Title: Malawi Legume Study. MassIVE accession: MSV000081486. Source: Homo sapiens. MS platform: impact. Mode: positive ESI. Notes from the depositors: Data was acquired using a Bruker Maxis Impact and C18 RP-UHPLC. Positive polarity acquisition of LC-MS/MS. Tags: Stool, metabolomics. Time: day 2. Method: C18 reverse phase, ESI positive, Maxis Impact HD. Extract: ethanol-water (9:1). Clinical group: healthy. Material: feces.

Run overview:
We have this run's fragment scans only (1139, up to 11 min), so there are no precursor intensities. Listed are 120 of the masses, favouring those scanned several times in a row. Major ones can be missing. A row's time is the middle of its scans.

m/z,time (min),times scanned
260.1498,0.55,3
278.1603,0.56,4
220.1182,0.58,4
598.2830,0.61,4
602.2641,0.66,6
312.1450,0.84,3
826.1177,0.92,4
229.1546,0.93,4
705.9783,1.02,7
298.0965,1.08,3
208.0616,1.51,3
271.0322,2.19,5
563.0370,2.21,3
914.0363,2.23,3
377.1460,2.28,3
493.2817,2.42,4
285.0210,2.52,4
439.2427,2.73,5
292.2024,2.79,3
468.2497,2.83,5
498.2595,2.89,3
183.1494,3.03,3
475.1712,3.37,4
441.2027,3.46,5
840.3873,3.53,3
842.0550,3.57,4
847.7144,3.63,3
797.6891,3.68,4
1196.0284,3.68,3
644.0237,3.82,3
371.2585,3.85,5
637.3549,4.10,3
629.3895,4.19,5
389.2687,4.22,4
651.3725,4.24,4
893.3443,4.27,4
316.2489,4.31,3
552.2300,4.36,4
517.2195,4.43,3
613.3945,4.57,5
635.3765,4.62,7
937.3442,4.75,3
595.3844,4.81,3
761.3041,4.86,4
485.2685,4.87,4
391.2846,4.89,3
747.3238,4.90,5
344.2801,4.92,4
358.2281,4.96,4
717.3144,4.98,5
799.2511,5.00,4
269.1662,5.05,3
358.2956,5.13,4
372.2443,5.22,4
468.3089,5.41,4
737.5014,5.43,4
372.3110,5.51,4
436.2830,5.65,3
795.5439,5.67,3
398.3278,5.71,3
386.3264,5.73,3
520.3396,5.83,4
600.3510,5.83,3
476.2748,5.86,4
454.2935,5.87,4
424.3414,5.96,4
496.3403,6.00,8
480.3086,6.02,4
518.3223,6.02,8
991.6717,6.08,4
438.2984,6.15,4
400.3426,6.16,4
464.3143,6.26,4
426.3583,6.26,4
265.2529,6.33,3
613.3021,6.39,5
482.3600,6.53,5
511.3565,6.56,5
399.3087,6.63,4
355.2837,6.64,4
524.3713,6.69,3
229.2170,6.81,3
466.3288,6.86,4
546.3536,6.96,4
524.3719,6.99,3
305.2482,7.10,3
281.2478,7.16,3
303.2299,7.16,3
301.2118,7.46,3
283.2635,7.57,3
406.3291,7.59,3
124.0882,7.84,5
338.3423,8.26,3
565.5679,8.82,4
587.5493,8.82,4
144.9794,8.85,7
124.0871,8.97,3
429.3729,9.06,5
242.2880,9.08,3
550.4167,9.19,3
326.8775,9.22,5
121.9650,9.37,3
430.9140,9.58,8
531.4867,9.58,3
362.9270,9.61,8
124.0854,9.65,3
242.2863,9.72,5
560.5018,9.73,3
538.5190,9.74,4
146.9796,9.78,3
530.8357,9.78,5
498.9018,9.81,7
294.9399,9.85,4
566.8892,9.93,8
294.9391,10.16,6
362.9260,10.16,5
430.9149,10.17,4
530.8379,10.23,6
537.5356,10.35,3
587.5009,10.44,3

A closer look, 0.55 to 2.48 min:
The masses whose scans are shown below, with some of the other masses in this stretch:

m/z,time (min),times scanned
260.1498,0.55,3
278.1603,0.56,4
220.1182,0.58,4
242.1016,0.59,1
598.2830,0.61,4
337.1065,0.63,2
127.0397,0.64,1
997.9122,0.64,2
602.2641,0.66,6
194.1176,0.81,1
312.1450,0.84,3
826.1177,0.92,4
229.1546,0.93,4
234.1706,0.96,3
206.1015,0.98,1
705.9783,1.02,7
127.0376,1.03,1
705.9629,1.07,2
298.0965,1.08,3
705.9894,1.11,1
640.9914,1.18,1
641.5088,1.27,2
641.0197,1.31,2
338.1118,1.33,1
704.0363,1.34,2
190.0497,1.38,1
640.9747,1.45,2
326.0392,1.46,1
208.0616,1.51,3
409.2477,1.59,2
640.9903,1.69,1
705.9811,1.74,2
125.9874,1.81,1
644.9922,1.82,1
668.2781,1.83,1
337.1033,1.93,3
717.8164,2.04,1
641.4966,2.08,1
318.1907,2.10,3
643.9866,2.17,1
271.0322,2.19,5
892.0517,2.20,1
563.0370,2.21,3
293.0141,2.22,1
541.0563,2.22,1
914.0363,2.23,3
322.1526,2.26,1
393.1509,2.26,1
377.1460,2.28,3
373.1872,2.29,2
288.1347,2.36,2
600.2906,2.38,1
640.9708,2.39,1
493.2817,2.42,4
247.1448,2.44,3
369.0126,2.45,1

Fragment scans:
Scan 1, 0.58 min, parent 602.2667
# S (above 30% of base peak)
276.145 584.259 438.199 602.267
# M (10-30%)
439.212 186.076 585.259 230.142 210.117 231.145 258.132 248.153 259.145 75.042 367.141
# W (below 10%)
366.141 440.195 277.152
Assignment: Likely formula C24H43NO16 ([M+H]+, ion C24H44NO16+). A better scan would help confirm this. Confidence 0.90.
Annotated peaks:
- m/z 186.076 C8H12NO4+
- m/z 276.145 C12H22NO6+
- m/z 366.141 C14H24NO10+
- m/z 438.199 C18H32NO11+
- m/z 440.195 C21H30NO9+
- m/z 584.259 C24H42NO15+ (H2O lost)
- m/z 602.267 C24H44NO16+ precursor

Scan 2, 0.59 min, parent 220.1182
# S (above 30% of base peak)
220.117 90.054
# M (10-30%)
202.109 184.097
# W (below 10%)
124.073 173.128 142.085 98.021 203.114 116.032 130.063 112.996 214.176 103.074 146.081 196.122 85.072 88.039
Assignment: [M+H]+ of C9H17NO5, probably pantothenic acid, CC(C)(CO)C(O)C(=O)NCCC(=O)O. Confidence 0.88. Likely class: Organooxygen compounds.
Chance of each structure for C9H17NO5 [M+H]+:
- pantothenic acid, CC(C)(CO)C(O)C(=O)NCCC(=O)O (0.88)
- other (0.12)
Annotated peaks:
- m/z 88.039 C3H6NO2+
- m/z 90.054 C3H8NO2+
- m/z 142.085 C7H12NO2+ (C2H6O3 lost)
- m/z 146.081 C6H12NO3+ (C3H6O2 lost)
- m/z 184.097 C9H14NO3+ (2 H2O lost)
- m/z 202.109 C9H16NO4+ (H2O lost)
- m/z 220.117 C9H18NO5+ precursor

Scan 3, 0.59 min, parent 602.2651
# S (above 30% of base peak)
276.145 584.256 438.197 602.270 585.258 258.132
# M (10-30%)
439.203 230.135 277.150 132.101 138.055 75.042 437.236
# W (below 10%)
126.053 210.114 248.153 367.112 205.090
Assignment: Likely formula C24H43NO16 ([M+H]+, ion C24H44NO16+). A better scan would help confirm this. Confidence 0.90.
Annotated peaks:
- m/z 132.101 C6H14NO2+
- m/z 138.055 C7H8NO2+
- m/z 210.114 C11H16NO3+
- m/z 258.132 C12H20NO5+
- m/z 276.145 C12H22NO6+
- m/z 437.236 C20H37O10+
- m/z 438.197 C18H32NO11+
- m/z 584.256 C24H42NO15+ (H2O lost)
- m/z 602.270 C24H44NO16+ precursor

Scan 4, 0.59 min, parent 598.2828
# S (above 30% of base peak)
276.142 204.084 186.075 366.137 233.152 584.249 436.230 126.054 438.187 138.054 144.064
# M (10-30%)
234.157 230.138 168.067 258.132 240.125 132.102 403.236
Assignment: Likely formula C24H43N3O14 ([M+H]+, ion C24H44N3O14+). Confidence 0.89. Likely class: Organooxygen compounds.
Chance of each structure for C24H43N3O14 [M+H]+:
- CCC(C)C(NC(=O)C(N)C(C)OC1OC(CO)C(O)C(OC2OC(CO)C(O)C(O)C2O)C1NC(C)=O)C(=O)O (in silico) (0.11)
- CC(=O)NC1C(OC(C)C(N)C(=O)NC(CC(C)C)C(=O)O)OC(CO)C(O)C1OC1OC(CO)C(O)C(O)C1O (in silico) (0.04)
- other (0.85)
Annotated peaks:
- m/z 126.054 C6H8NO2+
- m/z 132.102 C6H14NO2+
- m/z 144.064 C6H10NO3+
- m/z 230.138 C11H20NO4+
- m/z 233.152 C10H21N2O4+
- m/z 258.132 C12H20NO5+
- m/z 436.230 C18H34N3O9+

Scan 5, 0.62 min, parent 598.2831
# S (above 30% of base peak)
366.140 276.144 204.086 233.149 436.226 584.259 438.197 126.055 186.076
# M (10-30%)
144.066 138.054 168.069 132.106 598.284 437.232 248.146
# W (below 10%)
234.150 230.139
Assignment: Likely formula C24H43N3O14 ([M+H]+, ion C24H44N3O14+). Confidence 0.91. Likely class: Organooxygen compounds. A better scan would help confirm this.
Chance of each structure for C24H43N3O14 [M+H]+:
- CCC(C)C(NC(=O)C(N)C(C)OC1OC(CO)C(O)C(OC2OC(CO)C(O)C(O)C2O)C1NC(C)=O)C(=O)O (in silico) (0.10)
- CC(=O)NC1C(OC(C)C(N)C(=O)NC(CC(C)C)C(=O)O)OC(CO)C(O)C1OC1OC(CO)C(O)C(O)C1O (in silico) (0.03)
- other (0.87)
Annotated peaks:
- m/z 126.055 C6H8NO2+
- m/z 138.054 C7H8NO2+
- m/z 144.066 C6H10NO3+
- m/z 186.076 C8H12NO4+
- m/z 204.086 C8H14NO5+
- m/z 230.139 C11H20NO4+
- m/z 233.149 C10H21N2O4+
- m/z 276.144 C12H22NO6+
- m/z 366.140 C14H24NO10+
- m/z 436.226 C18H34N3O9+
- m/z 438.197 C18H32NO11+
- m/z 598.284 C24H44N3O14+ precursor

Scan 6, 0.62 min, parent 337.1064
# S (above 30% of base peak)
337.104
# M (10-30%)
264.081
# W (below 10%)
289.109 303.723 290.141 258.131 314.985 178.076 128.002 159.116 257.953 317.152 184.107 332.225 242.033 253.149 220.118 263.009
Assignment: Best ion formula, uncertain: C18H18NaO5+. This ion alone may not settle the call.

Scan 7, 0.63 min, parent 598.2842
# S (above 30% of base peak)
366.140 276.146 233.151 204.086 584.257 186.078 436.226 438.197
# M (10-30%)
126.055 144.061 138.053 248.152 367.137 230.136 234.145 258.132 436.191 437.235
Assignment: Likely formula C24H43N3O14 ([M+H]+, ion C24H44N3O14+). A better scan would help confirm this. Confidence 0.91.
Chance of each structure for C24H43N3O14 [M+H]+:
- CCC(C)C(NC(=O)C(N)C(C)OC1OC(CO)C(O)C(OC2OC(CO)C(O)C(O)C2O)C1NC(C)=O)C(=O)O (in silico) (0.10)
- CC(=O)NC1C(OC(C)C(N)C(=O)NC(CC(C)C)C(=O)O)OC(CO)C(O)C1OC1OC(CO)C(O)C(O)C1O (in silico) (0.03)
- other (0.87)
Annotated peaks:
- m/z 126.055 C6H8NO2+
- m/z 204.086 C8H14NO5+
- m/z 233.151 C10H21N2O4+
- m/z 234.145 C9H20N3O4+
- m/z 276.146 C12H22NO6+
- m/z 366.140 C14H24NO10+
- m/z 367.137 C13H23N2O10+
- m/z 436.191 C17H30N3O10+
- m/z 436.226 C18H34N3O9+
- m/z 437.235 C20H37O10+
- m/z 438.197 C18H32NO11+

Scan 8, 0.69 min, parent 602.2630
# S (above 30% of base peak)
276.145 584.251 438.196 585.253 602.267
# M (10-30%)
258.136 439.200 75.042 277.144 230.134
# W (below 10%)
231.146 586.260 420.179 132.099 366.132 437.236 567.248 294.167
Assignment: Likely formula C24H43NO16 ([M+H]+, ion C24H44NO16+). A better scan would help confirm this. Confidence 0.90.
Annotated peaks:
- m/z 276.145 C12H22NO6+
- m/z 277.144 C16H21O4+
- m/z 437.236 C20H37O10+
- m/z 438.196 C18H32NO11+
- m/z 584.251 C24H42NO15+ (H2O lost)
- m/z 602.267 C24H44NO16+ precursor

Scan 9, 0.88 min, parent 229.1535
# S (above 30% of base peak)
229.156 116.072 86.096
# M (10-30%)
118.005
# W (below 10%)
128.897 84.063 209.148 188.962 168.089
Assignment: Likely formula C11H20N2O3 ([M+H]+, ion C11H21N2O3+). A better scan would help confirm this. Confidence 0.88.
Chance of each structure for C11H20N2O3 [M+H]+:
- H-Ile-Pro-OH, CCC(C)C(N)C(=O)N1CCCC1C(=O)O (0.15)
- Leucylproline, CC(C)CC(N)C(=O)N1CCCC1C(=O)O (0.12)
- other (0.73)
Annotated peaks:
- m/z 86.096 C5H12N+
- m/z 116.072 C5H10NO2+
- m/z 229.156 C11H21N2O3+ precursor

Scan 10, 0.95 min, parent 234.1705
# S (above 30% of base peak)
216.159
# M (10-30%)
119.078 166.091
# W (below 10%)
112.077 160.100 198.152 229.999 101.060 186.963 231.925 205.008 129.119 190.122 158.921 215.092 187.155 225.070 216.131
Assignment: Likely formula C11H23NO4 ([M+H]+, ion C11H24NO4+). Confidence 0.75.
Chance of each structure for C11H23NO4 [M+H]+:
- Sinbaglustat, CCCCCN1CC(O)C(O)C(O)C1CO (0.39)
- 2-(hydroxymethyl)-2-pentylpiperidine-3,4,5-triol, CCCCCC1(CO)NCC(O)C(O)C1O (0.05)
- other (0.56)
Annotated peaks:
- m/z 101.060 C5H9O2+
- m/z 112.077 C6H10NO+
- m/z 216.159 C11H22NO3+ (H2O lost)

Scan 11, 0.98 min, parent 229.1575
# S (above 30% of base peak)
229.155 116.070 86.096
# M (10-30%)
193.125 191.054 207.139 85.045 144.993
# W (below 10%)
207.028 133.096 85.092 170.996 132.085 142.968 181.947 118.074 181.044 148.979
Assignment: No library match. No formula scored well.

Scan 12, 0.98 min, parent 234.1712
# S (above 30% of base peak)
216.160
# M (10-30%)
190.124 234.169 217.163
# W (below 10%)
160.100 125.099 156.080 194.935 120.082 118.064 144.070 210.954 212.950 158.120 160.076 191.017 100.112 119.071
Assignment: Best ion formula, uncertain: C11H24NO4+. Confidence 0.65.
Chance of each structure for C11H23NO4 [M+H]+:
- Sinbaglustat, CCCCCN1CC(O)C(O)C(O)C1CO (0.49)
- other (0.51)
Annotated peaks:
- m/z 118.064 C8H8N+
- m/z 216.160 C11H22NO3+ (H2O lost)
- m/z 234.169 C11H24NO4+ precursor

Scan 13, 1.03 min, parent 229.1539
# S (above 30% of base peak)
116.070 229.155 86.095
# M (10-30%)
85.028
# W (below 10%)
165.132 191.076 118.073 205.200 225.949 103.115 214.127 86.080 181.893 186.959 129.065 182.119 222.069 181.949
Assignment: Likely formula C11H20N2O3 ([M+H]+, ion C11H21N2O3+). Confidence 0.91. Likely class: Carboxylic acids and derivatives. A better scan would help confirm this.
Chance of each structure for C11H20N2O3 [M+H]+:
- Leucylproline, CC(C)CC(N)C(=O)N1CCCC1C(=O)O (0.32)
- H-Ile-Pro-OH, CCC(C)C(N)C(=O)N1CCCC1C(=O)O (0.13)
- other (0.55)
Annotated peaks:
- m/z 85.028 C4H5O2+
- m/z 86.095 C5H12N+
- m/z 116.070 C5H10NO2+
- m/z 129.065 C5H9N2O2+
- m/z 229.155 C11H21N2O3+ precursor

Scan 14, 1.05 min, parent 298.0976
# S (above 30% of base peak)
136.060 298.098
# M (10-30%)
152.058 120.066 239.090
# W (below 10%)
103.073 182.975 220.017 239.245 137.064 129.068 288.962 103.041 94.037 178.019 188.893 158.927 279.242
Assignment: Likely formula C11H15N5O3S ([M+H]+, ion C11H16N5O3S+). A better scan would help confirm this. Confidence 0.77.
Chance of each structure for C11H15N5O3S [M+H]+:
- 5'-methylthioadenosine, CSCC1OC(n2cnc3c(N)ncnc32)C(O)C1O (0.21)
- CSC1C(O)C(CO)OC1n1cnc2c(N)ncnc21 (0.06)
- other (0.73)
Annotated peaks:
- m/z 120.066 C4H10NO3+
- m/z 178.019 C6H4N5S+
- m/z 220.017 C9H6N3O2S+
- m/z 298.098 C11H16N5O3S+ precursor

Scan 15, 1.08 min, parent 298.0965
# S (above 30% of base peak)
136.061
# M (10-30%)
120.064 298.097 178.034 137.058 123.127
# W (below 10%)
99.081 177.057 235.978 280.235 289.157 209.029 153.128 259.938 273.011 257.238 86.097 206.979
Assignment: Likely formula C11H15N5O3S ([M+H]+, ion C11H16N5O3S+). A better scan would help confirm this. Confidence 0.92.
Annotated peaks:
- m/z 86.097 C5H12N+
- m/z 99.081 C6H11O+
- m/z 136.061 C5H6N5+
- m/z 177.057 C7H13O3S+
- m/z 298.097 C11H16N5O3S+ precursor

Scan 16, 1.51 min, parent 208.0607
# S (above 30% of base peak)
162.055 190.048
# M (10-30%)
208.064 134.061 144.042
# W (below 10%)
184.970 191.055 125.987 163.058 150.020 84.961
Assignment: Likely formula C10H9NO4 ([M+H]+, ion C10H10NO4+). A better scan would help confirm this. Confidence 0.92.
Annotated peaks:
- m/z 134.061 C8H8NO+ (C2H2O3 lost)
- m/z 150.020 C7H4NO3+ (C3H6O lost)
- m/z 162.055 C9H8NO2+ (CH2O2 lost)

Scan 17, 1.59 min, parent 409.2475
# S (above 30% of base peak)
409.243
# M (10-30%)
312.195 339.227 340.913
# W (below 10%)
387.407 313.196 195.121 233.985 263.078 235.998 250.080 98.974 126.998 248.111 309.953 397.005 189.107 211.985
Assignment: Best ion formula, uncertain: C20H33N4O5+. A better scan would help confirm this.

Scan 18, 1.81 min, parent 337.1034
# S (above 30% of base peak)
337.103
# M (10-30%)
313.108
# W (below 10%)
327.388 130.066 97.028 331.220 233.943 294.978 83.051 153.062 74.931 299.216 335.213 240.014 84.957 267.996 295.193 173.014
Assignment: The ion is C18H18NaO5+. This ion alone may not settle the call.

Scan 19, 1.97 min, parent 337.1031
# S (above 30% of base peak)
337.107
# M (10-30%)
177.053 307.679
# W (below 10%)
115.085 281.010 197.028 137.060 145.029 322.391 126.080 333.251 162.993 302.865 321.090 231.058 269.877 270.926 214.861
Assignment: Best ion formula, uncertain: C18H18NaO5+. This ion alone may not settle the call.

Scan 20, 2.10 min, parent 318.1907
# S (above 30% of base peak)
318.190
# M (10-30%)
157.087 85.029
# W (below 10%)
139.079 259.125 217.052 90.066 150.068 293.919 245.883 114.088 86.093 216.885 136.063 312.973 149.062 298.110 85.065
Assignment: Best ion formula, uncertain: C15H28NO6+.

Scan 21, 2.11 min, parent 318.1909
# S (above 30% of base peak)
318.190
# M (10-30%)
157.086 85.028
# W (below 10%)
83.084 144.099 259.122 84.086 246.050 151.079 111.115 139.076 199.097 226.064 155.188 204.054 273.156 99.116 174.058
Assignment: Best ion formula, uncertain: C15H28NO6+.

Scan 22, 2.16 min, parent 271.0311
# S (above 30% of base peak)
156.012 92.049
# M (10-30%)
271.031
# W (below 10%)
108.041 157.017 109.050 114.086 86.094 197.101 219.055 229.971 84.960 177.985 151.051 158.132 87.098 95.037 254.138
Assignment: [M+H]+ of C9H10N4O2S2; best candidate, uncertain: sulfamethizole, Cc1nnc(NS(=O)(=O)c2ccc(N)cc2)s1. Confidence 0.62. Likely class: Benzene and substituted derivatives. A better scan would help confirm this.
Chance of each structure for C9H10N4O2S2 [M+H]+:
- sulfamethizole, Cc1nnc(NS(=O)(=O)c2ccc(N)cc2)s1 (0.62)
- other (0.38)
Annotated peaks:
- m/z 92.049 C6H6N+
- m/z 109.050 C4H5N4+
- m/z 151.051 C7H7N2O2+
- m/z 156.012 C6H6NO2S+
- m/z 271.031 C9H11N4O2S2+ precursor

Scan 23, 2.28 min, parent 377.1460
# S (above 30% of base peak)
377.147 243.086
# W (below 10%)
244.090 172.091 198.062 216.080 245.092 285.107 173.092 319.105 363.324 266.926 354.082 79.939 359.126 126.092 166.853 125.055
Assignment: [M+H]+ of C17H20N4O6; best candidate, uncertain: Riboflavin, Cc1cc2nc3c(=O)[nH]c(=O)nc-3n(CC(O)C(O)C(O)CO)c2cc1C. Confidence 0.56. Likely class: Pteridines and derivatives.
Chance of each structure for C17H20N4O6 [M+H]+:
- Riboflavin, Cc1cc2nc3c(=O)[nH]c(=O)nc-3n(CC(O)C(O)C(O)CO)c2cc1C (0.56)
- Cc1ccc2c(nc3c(=O)[nH]c(=O)nc-3n2CC(O)C(O)C(O)CO)c1C (0.10)
- other (0.34)
Annotated peaks:
- m/z 216.080 C16H10N+
- m/z 285.107 C12H17N2O6+ (C5H4N2 lost)
- m/z 319.105 C14H15N4O5+ (C3H6O lost)
- m/z 377.147 C17H21N4O6+ precursor

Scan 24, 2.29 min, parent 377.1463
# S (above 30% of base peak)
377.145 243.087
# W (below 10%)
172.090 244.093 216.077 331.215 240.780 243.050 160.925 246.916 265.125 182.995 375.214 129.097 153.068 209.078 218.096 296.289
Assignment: [M+H]+ of C17H20N4O6; best candidate, uncertain: Riboflavin, Cc1cc2nc3c(=O)[nH]c(=O)nc-3n(CC(O)C(O)C(O)CO)c2cc1C. Confidence 0.56.
Chance of each structure for C17H20N4O6 [M+H]+:
- Riboflavin, Cc1cc2nc3c(=O)[nH]c(=O)nc-3n(CC(O)C(O)C(O)CO)c2cc1C (0.56)
- Cc1ccc2c(nc3c(=O)[nH]c(=O)nc-3n2CC(O)C(O)C(O)CO)c1C (0.11)
- Cc1cc2nc3[nH]c(=O)n(CC(O)C(O)C(O)CO)c(=O)c3nc2cc1C (0.03)
- other (0.30)
Annotated peaks:
- m/z 209.078 C6H13N2O6+
- m/z 216.077 C11H10N3O2+
- m/z 218.096 C16H12N+
- m/z 377.145 C17H21N4O6+ precursor

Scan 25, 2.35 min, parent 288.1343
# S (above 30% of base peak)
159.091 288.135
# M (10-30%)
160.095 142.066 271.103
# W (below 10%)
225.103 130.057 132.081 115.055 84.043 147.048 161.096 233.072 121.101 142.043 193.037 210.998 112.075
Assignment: Best ion formula, uncertain: C15H18N3O3+. Confidence 0.79.
Annotated peaks:
- m/z 112.075 C6H10NO+
- m/z 115.055 C9H7+
- m/z 121.101 C9H13+
- m/z 132.081 C9H10N+
- m/z 142.066 C10H8N+
- m/z 159.091 C10H11N2+
- m/z 225.103 C14H13N2O+ (CH5NO2 lost)
- m/z 288.135 C15H18N3O3+ precursor

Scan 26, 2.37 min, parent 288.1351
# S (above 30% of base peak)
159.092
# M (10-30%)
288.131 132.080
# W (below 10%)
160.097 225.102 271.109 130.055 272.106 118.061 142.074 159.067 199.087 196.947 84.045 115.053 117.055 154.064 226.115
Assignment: Best ion formula, uncertain: C15H18N3O3+. A better scan would help confirm this. Confidence 0.77.
Annotated peaks:
- m/z 118.061 C3H8N3O2+
- m/z 132.080 C9H10N+
- m/z 159.092 C10H11N2+
- m/z 199.087 C12H11N2O+ (C3H7NO2 lost)
- m/z 225.102 C14H13N2O+ (CH5NO2 lost)
- m/z 271.109 C15H15N2O3+ (NH3 lost)

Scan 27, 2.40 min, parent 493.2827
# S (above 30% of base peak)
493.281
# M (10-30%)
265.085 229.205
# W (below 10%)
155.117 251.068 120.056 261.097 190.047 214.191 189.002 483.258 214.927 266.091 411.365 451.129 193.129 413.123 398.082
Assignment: [M+H]+ of C28H36N4O4; a weak lead is O=C1C2c3cc(ccc3OC2c2ccc(O)cc2)C2CC(O)=NCCCN1CCCCNCCCN2 or something close to it. A better scan would help confirm this. Confidence 0.50.
Chance of each structure for C28H36N4O4 [M+H]+:
- O=C1C2c3cc(ccc3OC2c2ccc(O)cc2)C2CC(O)=NCCCN1CCCCNCCCN2 (0.34)
- O=C1CC2NCCCNCCCCN(CCCN1)C(=O)C1c3c(cccc32)OC1c1ccc(O)cc1 (0.10)
- O=C1CC2NCCCNCCCCN(CCCN1)C(=O)C=Cc1ccc(O)c(c1)Oc1ccc2cc1 (0.05)
- other (0.51)
Annotated peaks:
- m/z 120.056 C6H6N3+
- m/z 155.117 C8H15N2O+
- m/z 193.129 C6H17N4O3+
- m/z 214.191 C11H24N3O+
- m/z 261.097 C12H13N4O3+
- m/z 266.091 C15H12N3O2+
- m/z 493.281 C28H37N4O4+ precursor

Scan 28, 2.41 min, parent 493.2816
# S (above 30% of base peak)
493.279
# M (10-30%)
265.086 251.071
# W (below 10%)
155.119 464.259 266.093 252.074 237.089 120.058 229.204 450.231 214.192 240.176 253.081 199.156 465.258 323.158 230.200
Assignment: [M+H]+ of C28H36N4O4; a weak lead is O=C1C2c3cc(ccc3OC2c2ccc(O)cc2)C2CC(O)=NCCCN1CCCCNCCCN2 or something close to it. A better scan would help confirm this. Confidence 0.51.
Chance of each structure for C28H36N4O4 [M+H]+:
- O=C1C2c3cc(ccc3OC2c2ccc(O)cc2)C2CC(O)=NCCCN1CCCCNCCCN2 (0.34)
- O=C1CC2NCCCNCCCCN(CCCN1)C(=O)C1c3c(cccc32)OC1c1ccc(O)cc1 (0.10)
- O=C1CC2NCCCNCCCCN(CCCN1)C(=O)C=Cc1ccc(O)c(c1)Oc1ccc2cc1 (0.05)
- other (0.51)
Annotated peaks:
- m/z 199.156 C9H19N4O+
- m/z 214.192 C11H24N3O+
- m/z 240.176 C17H22N+
- m/z 251.071 C16H11O3+
- m/z 265.086 C17H13O3+
- m/z 266.093 C15H12N3O2+
- m/z 493.279 C28H37N4O4+ precursor

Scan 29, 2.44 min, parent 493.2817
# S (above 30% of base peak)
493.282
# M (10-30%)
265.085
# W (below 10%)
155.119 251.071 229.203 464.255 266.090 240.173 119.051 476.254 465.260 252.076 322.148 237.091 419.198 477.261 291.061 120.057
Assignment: Likely formula C28H36N4O4 ([M+H]+, ion C28H37N4O4+). Confidence 0.90.
Chance of each structure for C28H36N4O4 [M+H]+:
- O=C1C2c3cc(ccc3OC2c2ccc(O)cc2)C2CC(O)=NCCCN1CCCCNCCCN2 (0.27)
- O=C1CC2NCCCNCCCCN(CCCN1)C(=O)C=Cc1ccc(O)c(c1)Oc1ccc2cc1 (0.15)
- O=C1CC2NCCCNCCCCN(CCCN1)C(=O)C1c3c(cccc32)OC1c1ccc(O)cc1 (0.14)
- other (0.44)
Annotated peaks:
- m/z 120.057 C6H6N3+
- m/z 155.119 C8H15N2O+
- m/z 229.203 C11H25N4O+
- m/z 237.091 C16H13O2+
- m/z 251.071 C16H11O3+
- m/z 419.198 C25H27N2O4+ (C3H10N2 lost)
- m/z 464.255 C27H34N3O4+ (CH3N lost)
- m/z 476.254 C28H34N3O4+ (NH3 lost)
- m/z 493.282 C28H37N4O4+ precursor

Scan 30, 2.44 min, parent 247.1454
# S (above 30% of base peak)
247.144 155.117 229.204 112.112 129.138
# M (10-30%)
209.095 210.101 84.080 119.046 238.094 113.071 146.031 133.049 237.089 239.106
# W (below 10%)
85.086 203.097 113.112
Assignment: Best ion formula, uncertain: C14H19N2O2+. A better scan would help confirm this.

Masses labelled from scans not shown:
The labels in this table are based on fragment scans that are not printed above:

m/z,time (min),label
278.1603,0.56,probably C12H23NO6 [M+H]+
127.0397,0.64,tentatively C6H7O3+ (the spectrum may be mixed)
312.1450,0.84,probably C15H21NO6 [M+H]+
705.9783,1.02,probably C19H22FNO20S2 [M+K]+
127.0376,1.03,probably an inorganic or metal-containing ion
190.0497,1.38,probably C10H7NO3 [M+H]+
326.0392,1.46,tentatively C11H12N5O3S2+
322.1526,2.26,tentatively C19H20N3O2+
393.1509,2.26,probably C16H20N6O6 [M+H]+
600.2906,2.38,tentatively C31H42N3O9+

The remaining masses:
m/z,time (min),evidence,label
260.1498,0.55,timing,probably [M+H-H2O]+ of the molecule that gives 278.1603 (C12H23NO6)
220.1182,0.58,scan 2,"likely pantothenic acid, C9H17NO5 [M+H]+"
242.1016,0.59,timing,probably [M+Na]+ of the molecule that gives 220.1182 (likely pantothenic acid)
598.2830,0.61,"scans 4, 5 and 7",probably C24H43N3O14 [M+H]+
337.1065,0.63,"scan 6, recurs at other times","tentatively C18H18NaO5+ (perhaps background, or a peak's tail)"
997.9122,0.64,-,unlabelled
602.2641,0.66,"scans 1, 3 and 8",probably C24H43NO16 [M+H]+
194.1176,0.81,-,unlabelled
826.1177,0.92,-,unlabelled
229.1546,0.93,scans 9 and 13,probably C11H20N2O3 [M+H]+
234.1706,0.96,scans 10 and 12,probably C11H23NO4 [M+H]+
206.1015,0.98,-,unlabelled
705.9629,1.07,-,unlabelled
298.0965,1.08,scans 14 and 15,probably C11H15N5O3S [M+H]+
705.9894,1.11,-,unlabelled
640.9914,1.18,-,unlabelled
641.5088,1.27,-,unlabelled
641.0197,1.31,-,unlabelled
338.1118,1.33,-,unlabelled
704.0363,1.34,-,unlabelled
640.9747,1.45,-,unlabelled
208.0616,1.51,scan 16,probably C10H9NO4 [M+H]+
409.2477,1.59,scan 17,tentatively C20H33N4O5+
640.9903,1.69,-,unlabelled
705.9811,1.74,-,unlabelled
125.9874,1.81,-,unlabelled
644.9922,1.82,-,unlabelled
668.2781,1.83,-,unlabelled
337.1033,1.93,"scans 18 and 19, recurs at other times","probably C18H18NaO5+ (perhaps background, or a peak's tail)"
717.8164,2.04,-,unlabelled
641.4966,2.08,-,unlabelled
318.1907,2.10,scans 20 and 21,tentatively C15H28NO6+
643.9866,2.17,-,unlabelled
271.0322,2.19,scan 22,"tentatively sulfamethizole, C9H10N4O2S2 [M+H]+, often an added standard"
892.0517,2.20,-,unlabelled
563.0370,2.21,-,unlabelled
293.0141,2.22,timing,"probably [M+Na]+ of the molecule that gives 271.0322 (tentatively sulfamethizole), often an added standard"
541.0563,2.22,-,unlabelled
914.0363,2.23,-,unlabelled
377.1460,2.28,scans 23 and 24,"tentatively Riboflavin, C17H20N4O6 [M+H]+"
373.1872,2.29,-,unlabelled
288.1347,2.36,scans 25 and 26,tentatively C15H18N3O3+
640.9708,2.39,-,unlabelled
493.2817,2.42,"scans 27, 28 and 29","tentatively O=C1C2c3cc(ccc3OC2c2ccc(O)cc2)C2CC(O)=NCCCN1CCCCNCCCN2 or an isomer, C28H36N4O4 [M+H]+"
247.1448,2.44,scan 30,tentatively C14H19N2O2+
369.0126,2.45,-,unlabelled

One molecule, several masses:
- At 0.56 min, 2 masses probably come from one molecule, C12H23NO6: 278.1603 [M+H]+ and 260.1498 [M+H-H2O]+.
- At 0.58 min, 2 masses probably come from one molecule, likely pantothenic acid (C9H17NO5): 220.1182 [M+H]+ and 242.1016 [M+Na]+.
- At 2.19 min, 2 masses probably come from one molecule, tentatively sulfamethizole (C9H10N4O2S2), often an added standard: 271.0322 [M+H]+ and 293.0141 [M+Na]+.